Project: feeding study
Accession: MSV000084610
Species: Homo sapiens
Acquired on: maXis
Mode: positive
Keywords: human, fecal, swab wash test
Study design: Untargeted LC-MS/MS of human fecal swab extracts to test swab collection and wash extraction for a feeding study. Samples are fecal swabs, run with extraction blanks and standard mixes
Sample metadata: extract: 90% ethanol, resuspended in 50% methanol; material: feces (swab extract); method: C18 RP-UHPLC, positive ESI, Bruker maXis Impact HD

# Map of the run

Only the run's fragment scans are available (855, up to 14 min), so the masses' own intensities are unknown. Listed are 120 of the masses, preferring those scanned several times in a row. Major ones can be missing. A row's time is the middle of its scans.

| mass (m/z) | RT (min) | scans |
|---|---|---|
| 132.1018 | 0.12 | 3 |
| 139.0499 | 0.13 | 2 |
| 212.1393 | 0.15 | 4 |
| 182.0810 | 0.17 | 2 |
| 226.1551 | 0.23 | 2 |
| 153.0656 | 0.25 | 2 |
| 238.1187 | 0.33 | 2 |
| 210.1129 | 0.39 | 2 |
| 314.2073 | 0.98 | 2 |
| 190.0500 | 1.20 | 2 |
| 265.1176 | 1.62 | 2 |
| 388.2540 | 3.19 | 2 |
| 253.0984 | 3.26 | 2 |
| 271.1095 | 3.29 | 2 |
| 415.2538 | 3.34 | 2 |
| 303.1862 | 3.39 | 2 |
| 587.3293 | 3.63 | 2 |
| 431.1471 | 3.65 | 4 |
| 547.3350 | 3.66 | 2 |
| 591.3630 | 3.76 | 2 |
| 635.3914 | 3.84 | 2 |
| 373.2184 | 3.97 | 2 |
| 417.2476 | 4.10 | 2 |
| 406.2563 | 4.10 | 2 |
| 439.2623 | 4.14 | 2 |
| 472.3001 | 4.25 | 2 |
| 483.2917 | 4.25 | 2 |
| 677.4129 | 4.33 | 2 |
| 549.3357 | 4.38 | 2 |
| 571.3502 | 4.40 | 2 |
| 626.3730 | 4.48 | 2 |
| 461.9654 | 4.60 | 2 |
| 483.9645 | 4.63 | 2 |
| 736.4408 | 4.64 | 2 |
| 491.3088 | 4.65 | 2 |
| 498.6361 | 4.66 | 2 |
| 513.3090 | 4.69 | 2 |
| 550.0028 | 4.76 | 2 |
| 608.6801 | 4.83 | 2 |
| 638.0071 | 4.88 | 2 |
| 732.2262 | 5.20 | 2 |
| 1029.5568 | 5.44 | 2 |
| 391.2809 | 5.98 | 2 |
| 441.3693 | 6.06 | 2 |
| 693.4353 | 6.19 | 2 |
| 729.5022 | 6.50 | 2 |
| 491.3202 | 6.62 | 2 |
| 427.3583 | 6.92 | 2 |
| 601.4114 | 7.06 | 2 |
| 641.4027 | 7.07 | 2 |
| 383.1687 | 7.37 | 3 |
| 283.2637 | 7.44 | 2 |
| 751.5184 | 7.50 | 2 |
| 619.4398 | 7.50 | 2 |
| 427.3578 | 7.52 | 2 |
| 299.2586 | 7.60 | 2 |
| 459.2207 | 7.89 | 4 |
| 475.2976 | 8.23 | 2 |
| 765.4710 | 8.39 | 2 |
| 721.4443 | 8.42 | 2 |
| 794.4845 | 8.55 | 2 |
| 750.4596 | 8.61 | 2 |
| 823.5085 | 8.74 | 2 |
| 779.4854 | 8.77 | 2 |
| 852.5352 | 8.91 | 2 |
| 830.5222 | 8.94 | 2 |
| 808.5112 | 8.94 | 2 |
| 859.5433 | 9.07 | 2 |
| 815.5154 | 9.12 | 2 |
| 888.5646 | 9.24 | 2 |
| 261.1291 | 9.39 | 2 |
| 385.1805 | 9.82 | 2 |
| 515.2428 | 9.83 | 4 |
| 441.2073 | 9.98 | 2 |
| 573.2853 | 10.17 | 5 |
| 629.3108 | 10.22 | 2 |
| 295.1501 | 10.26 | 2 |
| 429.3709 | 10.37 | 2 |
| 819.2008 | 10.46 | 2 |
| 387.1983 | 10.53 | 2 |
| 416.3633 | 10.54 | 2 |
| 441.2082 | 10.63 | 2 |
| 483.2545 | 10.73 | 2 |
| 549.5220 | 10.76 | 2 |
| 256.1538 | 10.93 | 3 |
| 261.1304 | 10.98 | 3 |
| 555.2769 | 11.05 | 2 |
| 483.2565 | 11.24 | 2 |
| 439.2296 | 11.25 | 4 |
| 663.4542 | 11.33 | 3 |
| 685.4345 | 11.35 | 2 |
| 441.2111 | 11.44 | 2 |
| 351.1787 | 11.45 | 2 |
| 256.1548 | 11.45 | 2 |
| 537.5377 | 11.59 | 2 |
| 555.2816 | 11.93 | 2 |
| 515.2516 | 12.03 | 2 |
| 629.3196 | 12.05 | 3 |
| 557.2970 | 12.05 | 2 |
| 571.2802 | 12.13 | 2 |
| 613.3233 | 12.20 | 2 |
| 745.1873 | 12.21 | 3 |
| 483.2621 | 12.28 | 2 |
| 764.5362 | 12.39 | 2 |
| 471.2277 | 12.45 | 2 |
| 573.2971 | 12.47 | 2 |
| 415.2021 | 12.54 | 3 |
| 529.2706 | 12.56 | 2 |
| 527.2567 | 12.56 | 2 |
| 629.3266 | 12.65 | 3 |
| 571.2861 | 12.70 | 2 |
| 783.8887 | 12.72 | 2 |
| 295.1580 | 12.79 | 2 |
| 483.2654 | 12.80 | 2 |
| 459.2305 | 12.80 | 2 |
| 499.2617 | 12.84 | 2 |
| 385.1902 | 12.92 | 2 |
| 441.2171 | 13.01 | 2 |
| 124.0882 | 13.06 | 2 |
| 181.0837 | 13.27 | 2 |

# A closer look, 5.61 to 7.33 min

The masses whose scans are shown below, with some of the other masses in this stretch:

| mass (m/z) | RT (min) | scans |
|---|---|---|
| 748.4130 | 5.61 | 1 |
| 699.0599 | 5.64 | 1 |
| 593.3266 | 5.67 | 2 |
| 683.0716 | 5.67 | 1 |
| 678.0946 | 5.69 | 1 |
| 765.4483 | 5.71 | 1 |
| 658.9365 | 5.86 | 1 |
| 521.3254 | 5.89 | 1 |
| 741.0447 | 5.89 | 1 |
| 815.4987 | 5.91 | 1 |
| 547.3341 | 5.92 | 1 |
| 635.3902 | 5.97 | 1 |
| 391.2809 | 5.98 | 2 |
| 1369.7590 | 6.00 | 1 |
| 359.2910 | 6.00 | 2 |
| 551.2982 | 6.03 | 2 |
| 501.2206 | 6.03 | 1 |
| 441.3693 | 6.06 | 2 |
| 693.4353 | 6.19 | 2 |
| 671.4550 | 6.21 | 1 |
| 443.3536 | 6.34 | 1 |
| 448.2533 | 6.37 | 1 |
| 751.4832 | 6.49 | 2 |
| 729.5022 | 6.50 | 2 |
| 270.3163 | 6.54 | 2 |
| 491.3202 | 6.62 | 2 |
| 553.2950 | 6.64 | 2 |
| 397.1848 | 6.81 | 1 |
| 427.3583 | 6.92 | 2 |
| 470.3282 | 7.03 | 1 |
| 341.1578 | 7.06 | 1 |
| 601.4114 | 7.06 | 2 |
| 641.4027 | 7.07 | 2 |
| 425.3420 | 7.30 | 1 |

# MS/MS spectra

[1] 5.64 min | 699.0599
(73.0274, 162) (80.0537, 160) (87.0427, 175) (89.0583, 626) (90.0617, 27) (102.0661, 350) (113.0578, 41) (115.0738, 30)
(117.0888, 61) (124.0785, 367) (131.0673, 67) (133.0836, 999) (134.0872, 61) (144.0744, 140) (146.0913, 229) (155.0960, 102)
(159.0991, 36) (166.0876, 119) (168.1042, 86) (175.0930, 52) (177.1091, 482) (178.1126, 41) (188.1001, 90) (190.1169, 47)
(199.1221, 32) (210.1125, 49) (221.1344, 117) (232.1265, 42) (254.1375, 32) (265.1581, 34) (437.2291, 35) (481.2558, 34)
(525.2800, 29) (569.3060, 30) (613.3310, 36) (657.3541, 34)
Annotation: Small ions: 146.0913 C5H12N3O2+, 89.0583 C4H9O2+, 87.0427 C4H7O2+, 73.0274 C3H5O2+. Often a marker: 89.0583 (polyethylene glycol unit); isomers are possible. No confident formula. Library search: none.

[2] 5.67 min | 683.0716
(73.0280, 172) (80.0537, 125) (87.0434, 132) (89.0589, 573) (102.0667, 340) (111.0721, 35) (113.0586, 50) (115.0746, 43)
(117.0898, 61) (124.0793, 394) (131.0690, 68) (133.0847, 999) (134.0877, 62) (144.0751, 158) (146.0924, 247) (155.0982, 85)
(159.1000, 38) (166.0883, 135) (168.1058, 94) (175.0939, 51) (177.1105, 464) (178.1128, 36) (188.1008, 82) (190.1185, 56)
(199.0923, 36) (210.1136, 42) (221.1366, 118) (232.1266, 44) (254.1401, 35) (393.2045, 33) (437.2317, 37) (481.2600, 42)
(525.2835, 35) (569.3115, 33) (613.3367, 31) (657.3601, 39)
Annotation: Small ions: 89.0589 C4H9O2+, 87.0434 C4H7O2+, 73.0280 C3H5O2+. Often a marker: 89.0589 (polyethylene glycol unit); isomers are possible. No confident formula. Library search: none.

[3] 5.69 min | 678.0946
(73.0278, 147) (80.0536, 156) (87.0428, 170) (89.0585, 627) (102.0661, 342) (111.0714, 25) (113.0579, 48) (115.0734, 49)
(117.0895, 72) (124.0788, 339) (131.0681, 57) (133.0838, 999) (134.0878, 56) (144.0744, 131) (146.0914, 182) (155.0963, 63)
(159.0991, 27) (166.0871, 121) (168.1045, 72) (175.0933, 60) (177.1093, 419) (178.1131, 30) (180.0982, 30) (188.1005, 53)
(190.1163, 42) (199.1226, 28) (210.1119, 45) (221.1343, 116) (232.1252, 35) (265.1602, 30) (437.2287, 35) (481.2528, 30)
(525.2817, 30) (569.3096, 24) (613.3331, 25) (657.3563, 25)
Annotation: Small ions: 89.0585 C4H9O2+, 87.0428 C4H7O2+, 73.0278 C3H5O2+. Often a marker: 89.0585 (polyethylene glycol unit); isomers are possible. No confident formula. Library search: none.

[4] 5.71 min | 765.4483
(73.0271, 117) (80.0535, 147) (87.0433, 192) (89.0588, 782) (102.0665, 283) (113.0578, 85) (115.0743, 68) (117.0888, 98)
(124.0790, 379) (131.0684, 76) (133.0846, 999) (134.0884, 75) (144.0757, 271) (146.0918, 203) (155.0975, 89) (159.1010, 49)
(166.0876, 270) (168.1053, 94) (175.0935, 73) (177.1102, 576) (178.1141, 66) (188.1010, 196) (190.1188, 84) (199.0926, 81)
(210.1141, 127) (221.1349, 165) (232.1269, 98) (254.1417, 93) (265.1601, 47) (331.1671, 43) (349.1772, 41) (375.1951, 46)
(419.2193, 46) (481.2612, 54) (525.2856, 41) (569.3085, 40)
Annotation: Small ions: 144.0757 C5H10N3O2+, 89.0588 C4H9O2+, 87.0433 C4H7O2+, 73.0271 C3H5O2+. Often a marker: 89.0588 (polyethylene glycol unit); isomers are possible. No confident formula. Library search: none.

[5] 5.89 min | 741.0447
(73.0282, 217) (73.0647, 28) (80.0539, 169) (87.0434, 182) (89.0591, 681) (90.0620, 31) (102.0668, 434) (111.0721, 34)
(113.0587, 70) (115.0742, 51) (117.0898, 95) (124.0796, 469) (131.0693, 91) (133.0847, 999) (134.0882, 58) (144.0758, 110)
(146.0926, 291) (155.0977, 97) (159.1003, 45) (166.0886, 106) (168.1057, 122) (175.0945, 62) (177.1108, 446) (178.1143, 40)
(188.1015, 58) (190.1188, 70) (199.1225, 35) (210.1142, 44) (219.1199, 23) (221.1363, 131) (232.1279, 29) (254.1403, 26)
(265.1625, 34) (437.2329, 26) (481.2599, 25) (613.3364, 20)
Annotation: Small ions: 89.0591 C4H9O2+, 87.0434 C4H7O2+, 73.0282 C3H5O2+. Often a marker: 89.0591 (polyethylene glycol unit); isomers are possible. No confident formula. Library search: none.

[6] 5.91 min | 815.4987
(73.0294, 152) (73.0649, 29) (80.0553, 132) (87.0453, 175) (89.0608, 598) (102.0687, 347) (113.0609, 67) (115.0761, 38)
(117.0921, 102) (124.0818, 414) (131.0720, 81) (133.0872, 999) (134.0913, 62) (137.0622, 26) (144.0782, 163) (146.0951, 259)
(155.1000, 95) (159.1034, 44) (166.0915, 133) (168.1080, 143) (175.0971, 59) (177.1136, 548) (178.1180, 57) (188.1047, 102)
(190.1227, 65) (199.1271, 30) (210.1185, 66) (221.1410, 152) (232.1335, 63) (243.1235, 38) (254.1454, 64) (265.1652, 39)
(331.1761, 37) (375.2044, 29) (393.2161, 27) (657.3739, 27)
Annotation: Small ions: 117.0921 C6H13O2+, 113.0609 C6H9O2+, 89.0608 C4H9O2+, 87.0453 C4H7O2+, 73.0294 C3H5O2+. Often a marker: 89.0608 (polyethylene glycol unit); isomers are possible. No confident formula. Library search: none.

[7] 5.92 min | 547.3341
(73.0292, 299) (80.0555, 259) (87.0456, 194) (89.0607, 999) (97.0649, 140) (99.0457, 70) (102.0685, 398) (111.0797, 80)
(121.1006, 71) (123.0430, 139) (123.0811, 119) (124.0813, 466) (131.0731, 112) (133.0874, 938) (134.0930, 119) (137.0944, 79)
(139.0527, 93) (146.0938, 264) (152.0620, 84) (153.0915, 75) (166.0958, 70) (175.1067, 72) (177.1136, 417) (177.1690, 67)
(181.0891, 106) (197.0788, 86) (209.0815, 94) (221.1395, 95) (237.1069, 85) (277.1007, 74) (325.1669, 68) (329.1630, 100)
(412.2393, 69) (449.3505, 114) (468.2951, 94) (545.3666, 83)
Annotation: Likely dodecaethylene glycol, OCCOCCOCCOCCOCCOCCOCCOCCOCCOCCOCCOCCO (C24H50O13, [M+H]+). Confidence 0.84.
Structure candidates for C24H50O13 [M+H]+, most likely first: dodecaethylene glycol, OCCOCCOCCOCCOCCOCCOCCOCCOCCOCCOCCOCCO (0.84) | something else (0.16)
Peak assignments: 221.1395: C10H21O5+ | 209.0815: C11H13O4+ | 177.1136: C8H17O4+ | 153.0915: C9H13O2+ | 139.0527: C11H7+ | 133.0874: C6H13O3+ | 123.0811: C8H11O+ | 123.0430: C7H7O2+ | 121.1006: C9H13+ | 111.0797: C7H11O+ | 97.0649: C6H9O+ | 89.0607: C4H9O2+ | 73.0292: C3H5O2+

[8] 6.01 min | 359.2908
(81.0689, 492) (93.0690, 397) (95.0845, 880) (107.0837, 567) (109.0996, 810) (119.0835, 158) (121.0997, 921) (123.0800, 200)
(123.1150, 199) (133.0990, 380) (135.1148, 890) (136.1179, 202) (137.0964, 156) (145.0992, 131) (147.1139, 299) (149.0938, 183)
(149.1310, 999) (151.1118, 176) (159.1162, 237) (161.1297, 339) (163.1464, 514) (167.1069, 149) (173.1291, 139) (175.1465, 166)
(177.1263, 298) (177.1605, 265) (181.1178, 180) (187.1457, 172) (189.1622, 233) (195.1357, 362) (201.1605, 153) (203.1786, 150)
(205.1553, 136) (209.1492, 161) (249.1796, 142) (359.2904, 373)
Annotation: Ion formula probably C24H39O2+. A better scan would help confirm this. Some main peaks are unassigned, so the spectrum may be mixed.

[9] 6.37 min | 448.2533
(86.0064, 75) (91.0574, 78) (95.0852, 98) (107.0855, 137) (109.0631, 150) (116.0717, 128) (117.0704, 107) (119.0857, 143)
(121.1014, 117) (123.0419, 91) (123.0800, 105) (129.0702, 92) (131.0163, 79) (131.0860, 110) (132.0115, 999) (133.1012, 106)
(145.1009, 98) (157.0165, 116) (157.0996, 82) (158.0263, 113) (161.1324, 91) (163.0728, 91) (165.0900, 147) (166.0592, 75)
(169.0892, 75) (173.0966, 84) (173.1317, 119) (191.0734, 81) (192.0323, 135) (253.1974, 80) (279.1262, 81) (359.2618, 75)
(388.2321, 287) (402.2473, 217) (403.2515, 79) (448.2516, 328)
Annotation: Losses from the precursor: CH2O2 to 402.2473, C2H4O2 to 388.2321. Small ions: 133.1012 C10H13+, 131.0860 C10H11+, 129.0702 C10H9+, 121.1014 C9H13+, 119.0857 C9H11+, 117.0704 C9H9+, 116.0717 C5H10NO2+, 107.0855 C8H11+. Ranked ion formulas (unconfirmed): C25H38NO4S+, score 0.24. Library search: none.

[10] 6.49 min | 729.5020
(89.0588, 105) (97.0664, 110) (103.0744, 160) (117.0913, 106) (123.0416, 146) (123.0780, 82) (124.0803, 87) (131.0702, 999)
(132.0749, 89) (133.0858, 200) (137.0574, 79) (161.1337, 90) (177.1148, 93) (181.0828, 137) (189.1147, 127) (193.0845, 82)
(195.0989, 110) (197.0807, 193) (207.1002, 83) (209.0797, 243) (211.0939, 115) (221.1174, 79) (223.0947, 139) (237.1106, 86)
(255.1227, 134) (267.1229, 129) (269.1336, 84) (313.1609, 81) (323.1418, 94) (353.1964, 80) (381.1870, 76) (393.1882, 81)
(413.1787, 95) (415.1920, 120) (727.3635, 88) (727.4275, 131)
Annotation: Small ions: 89.0588 C4H9O2+. No confident formula. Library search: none.

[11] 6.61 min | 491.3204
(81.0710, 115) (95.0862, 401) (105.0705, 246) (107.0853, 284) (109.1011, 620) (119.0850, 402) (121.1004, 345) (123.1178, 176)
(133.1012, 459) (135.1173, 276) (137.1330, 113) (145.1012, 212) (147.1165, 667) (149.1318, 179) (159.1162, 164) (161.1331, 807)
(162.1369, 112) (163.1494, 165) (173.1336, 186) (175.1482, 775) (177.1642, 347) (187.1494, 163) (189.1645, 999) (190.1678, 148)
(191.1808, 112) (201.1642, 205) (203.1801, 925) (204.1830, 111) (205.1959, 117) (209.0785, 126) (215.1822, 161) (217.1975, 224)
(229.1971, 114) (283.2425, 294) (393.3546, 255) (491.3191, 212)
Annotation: Small ions: 163.1494 C12H19+, 161.1331 C12H17+, 145.1012 C11H13+, 137.1330 C10H17+, 135.1173 C10H15+, 133.1012 C10H13+, 123.1178 C9H15+, 109.1011 C8H13+, 105.0705 C8H9+, 95.0862 C7H11+, 81.0710 C6H9+. Ranked ion formulas (unconfirmed): C29H47O4S+, score 0.29. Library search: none. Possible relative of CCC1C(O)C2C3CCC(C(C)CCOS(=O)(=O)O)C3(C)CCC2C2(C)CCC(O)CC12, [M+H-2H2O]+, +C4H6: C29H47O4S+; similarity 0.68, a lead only.

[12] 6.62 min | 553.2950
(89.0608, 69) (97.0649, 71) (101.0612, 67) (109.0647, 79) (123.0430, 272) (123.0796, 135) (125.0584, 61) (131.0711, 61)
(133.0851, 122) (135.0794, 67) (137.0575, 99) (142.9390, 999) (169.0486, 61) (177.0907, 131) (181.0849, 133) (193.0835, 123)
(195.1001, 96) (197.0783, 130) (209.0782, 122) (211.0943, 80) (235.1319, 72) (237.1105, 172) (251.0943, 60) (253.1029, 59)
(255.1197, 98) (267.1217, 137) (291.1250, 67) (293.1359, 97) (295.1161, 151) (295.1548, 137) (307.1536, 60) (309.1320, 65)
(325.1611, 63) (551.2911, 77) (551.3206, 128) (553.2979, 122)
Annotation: Small ions: 101.0612 C5H9O2+, 89.0608 C4H9O2+. No confident formula. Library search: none.

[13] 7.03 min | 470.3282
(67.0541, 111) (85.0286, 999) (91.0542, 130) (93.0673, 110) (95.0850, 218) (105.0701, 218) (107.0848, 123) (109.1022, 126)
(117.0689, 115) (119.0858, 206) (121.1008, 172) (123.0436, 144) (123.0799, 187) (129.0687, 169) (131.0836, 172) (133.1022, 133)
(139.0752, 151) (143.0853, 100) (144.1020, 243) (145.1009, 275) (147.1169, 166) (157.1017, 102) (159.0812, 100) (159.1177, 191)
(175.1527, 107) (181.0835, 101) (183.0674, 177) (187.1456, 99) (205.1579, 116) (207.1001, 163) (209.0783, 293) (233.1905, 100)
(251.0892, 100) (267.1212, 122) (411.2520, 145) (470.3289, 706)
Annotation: A weak lead: CAR 22:7, C29H43NO4, [M+H]+. A better scan would help confirm this. Confidence 0.54.
Peak assignments: 470.3289: precursor | 411.2520: C26H35O4+ | 233.1905: C16H25O+ | 207.1001: C12H15O3+ | 205.1579: C14H21O+ | 159.1177: C12H15+ | 159.0812: C11H11O+ | 157.1017: C12H13+ | 147.1169: C11H15+ | 145.1009: C11H13+ | 144.1020: C7H14NO2+ | 143.0853: C11H11+ | 139.0752: C8H11O2+ | 133.1022: C10H13+ | 129.0687: C10H9+ | 123.0799: C8H11O+ | 123.0436: C7H7O2+ | 121.1008: C9H13+ | 119.0858: C9H11+ | 117.0689: C9H9+ | 109.1022: C8H13+ | 107.0848: C8H11+ | 105.0701: C8H9+ | 95.0850: C7H11+ | 91.0542: C7H7+ | 85.0286: C4H5O2+ | 67.0541: C5H7+

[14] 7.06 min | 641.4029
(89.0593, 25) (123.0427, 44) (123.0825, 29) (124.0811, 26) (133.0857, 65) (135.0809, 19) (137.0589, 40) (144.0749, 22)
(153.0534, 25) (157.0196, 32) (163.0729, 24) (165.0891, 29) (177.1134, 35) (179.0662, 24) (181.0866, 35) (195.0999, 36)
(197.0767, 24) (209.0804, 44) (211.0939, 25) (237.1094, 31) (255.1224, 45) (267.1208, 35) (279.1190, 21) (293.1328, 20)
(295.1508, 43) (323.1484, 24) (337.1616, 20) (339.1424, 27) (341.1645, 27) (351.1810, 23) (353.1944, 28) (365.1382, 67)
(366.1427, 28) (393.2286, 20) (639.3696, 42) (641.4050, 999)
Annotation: Small ions: 89.0593 C4H9O2+. Often a marker: 89.0593 (polyethylene glycol unit); isomers are possible. No confident formula. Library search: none.

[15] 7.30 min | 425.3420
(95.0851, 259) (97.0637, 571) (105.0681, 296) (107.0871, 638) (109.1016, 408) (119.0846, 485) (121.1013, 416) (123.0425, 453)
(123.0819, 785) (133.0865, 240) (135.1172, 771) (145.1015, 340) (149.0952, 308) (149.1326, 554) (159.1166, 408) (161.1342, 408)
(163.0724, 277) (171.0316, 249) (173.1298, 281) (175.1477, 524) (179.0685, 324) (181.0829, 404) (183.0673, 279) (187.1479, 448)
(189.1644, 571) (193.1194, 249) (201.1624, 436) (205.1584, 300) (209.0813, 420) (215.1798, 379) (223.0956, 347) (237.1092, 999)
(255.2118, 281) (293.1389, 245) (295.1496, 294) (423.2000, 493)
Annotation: Ion formula probably C29H45O2+. Confidence 0.79.
Peak assignments: 255.2118: C19H27+ | 215.1798: C16H23+ | 205.1584: C14H21O+ | 201.1624: C15H21+ | 189.1644: C14H21+ | 187.1479: C14H19+ | 175.1477: C13H19+ | 159.1166: C12H15+ | 149.1326: C11H17+ | 149.0952: C10H13O+ | 145.1015: C11H13+ | 135.1172: C10H15+ | 123.0819: C8H11O+ | 123.0425: C7H7O2+ | 121.1013: C9H13+ | 119.0846: C9H11+ | 109.1016: C8H13+ | 97.0637: C6H9O+ | 95.0851: C7H11+

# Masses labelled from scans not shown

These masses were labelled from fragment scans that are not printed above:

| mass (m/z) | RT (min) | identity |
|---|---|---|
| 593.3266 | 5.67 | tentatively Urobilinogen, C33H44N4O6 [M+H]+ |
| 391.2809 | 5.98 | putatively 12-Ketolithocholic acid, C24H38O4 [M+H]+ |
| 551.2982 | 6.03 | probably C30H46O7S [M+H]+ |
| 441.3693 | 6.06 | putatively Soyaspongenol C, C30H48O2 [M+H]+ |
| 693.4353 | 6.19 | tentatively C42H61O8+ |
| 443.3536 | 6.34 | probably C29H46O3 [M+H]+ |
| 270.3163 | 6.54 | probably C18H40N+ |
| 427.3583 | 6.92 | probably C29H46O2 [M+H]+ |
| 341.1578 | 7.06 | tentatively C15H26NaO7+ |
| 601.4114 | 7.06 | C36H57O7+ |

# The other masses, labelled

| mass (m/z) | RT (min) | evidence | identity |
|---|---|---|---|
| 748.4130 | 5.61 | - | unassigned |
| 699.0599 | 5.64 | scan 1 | unassigned |
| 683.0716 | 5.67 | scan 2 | unassigned |
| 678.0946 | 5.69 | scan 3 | unassigned |
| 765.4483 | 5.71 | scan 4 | unassigned |
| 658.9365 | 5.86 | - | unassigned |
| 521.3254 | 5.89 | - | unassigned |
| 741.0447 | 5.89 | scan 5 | unassigned |
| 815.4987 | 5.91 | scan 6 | unassigned |
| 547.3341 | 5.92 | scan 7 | likely dodecaethylene glycol, C24H50O13 [M+H]+, usually a lab contaminant |
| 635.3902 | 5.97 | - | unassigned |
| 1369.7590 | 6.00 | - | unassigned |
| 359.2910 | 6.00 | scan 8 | tentatively C24H39O2+ (the spectrum may be mixed) |
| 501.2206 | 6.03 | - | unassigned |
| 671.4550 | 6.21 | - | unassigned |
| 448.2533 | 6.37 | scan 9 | unassigned |
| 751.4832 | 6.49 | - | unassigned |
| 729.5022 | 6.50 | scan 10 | unassigned |
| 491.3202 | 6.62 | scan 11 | unassigned |
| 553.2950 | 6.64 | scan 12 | unassigned |
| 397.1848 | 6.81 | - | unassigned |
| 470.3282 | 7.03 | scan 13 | tentatively CAR 22:7, C29H43NO4 [M+H]+ |
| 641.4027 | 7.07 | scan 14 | unassigned |
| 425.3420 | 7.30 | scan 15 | tentatively C29H45O2+ |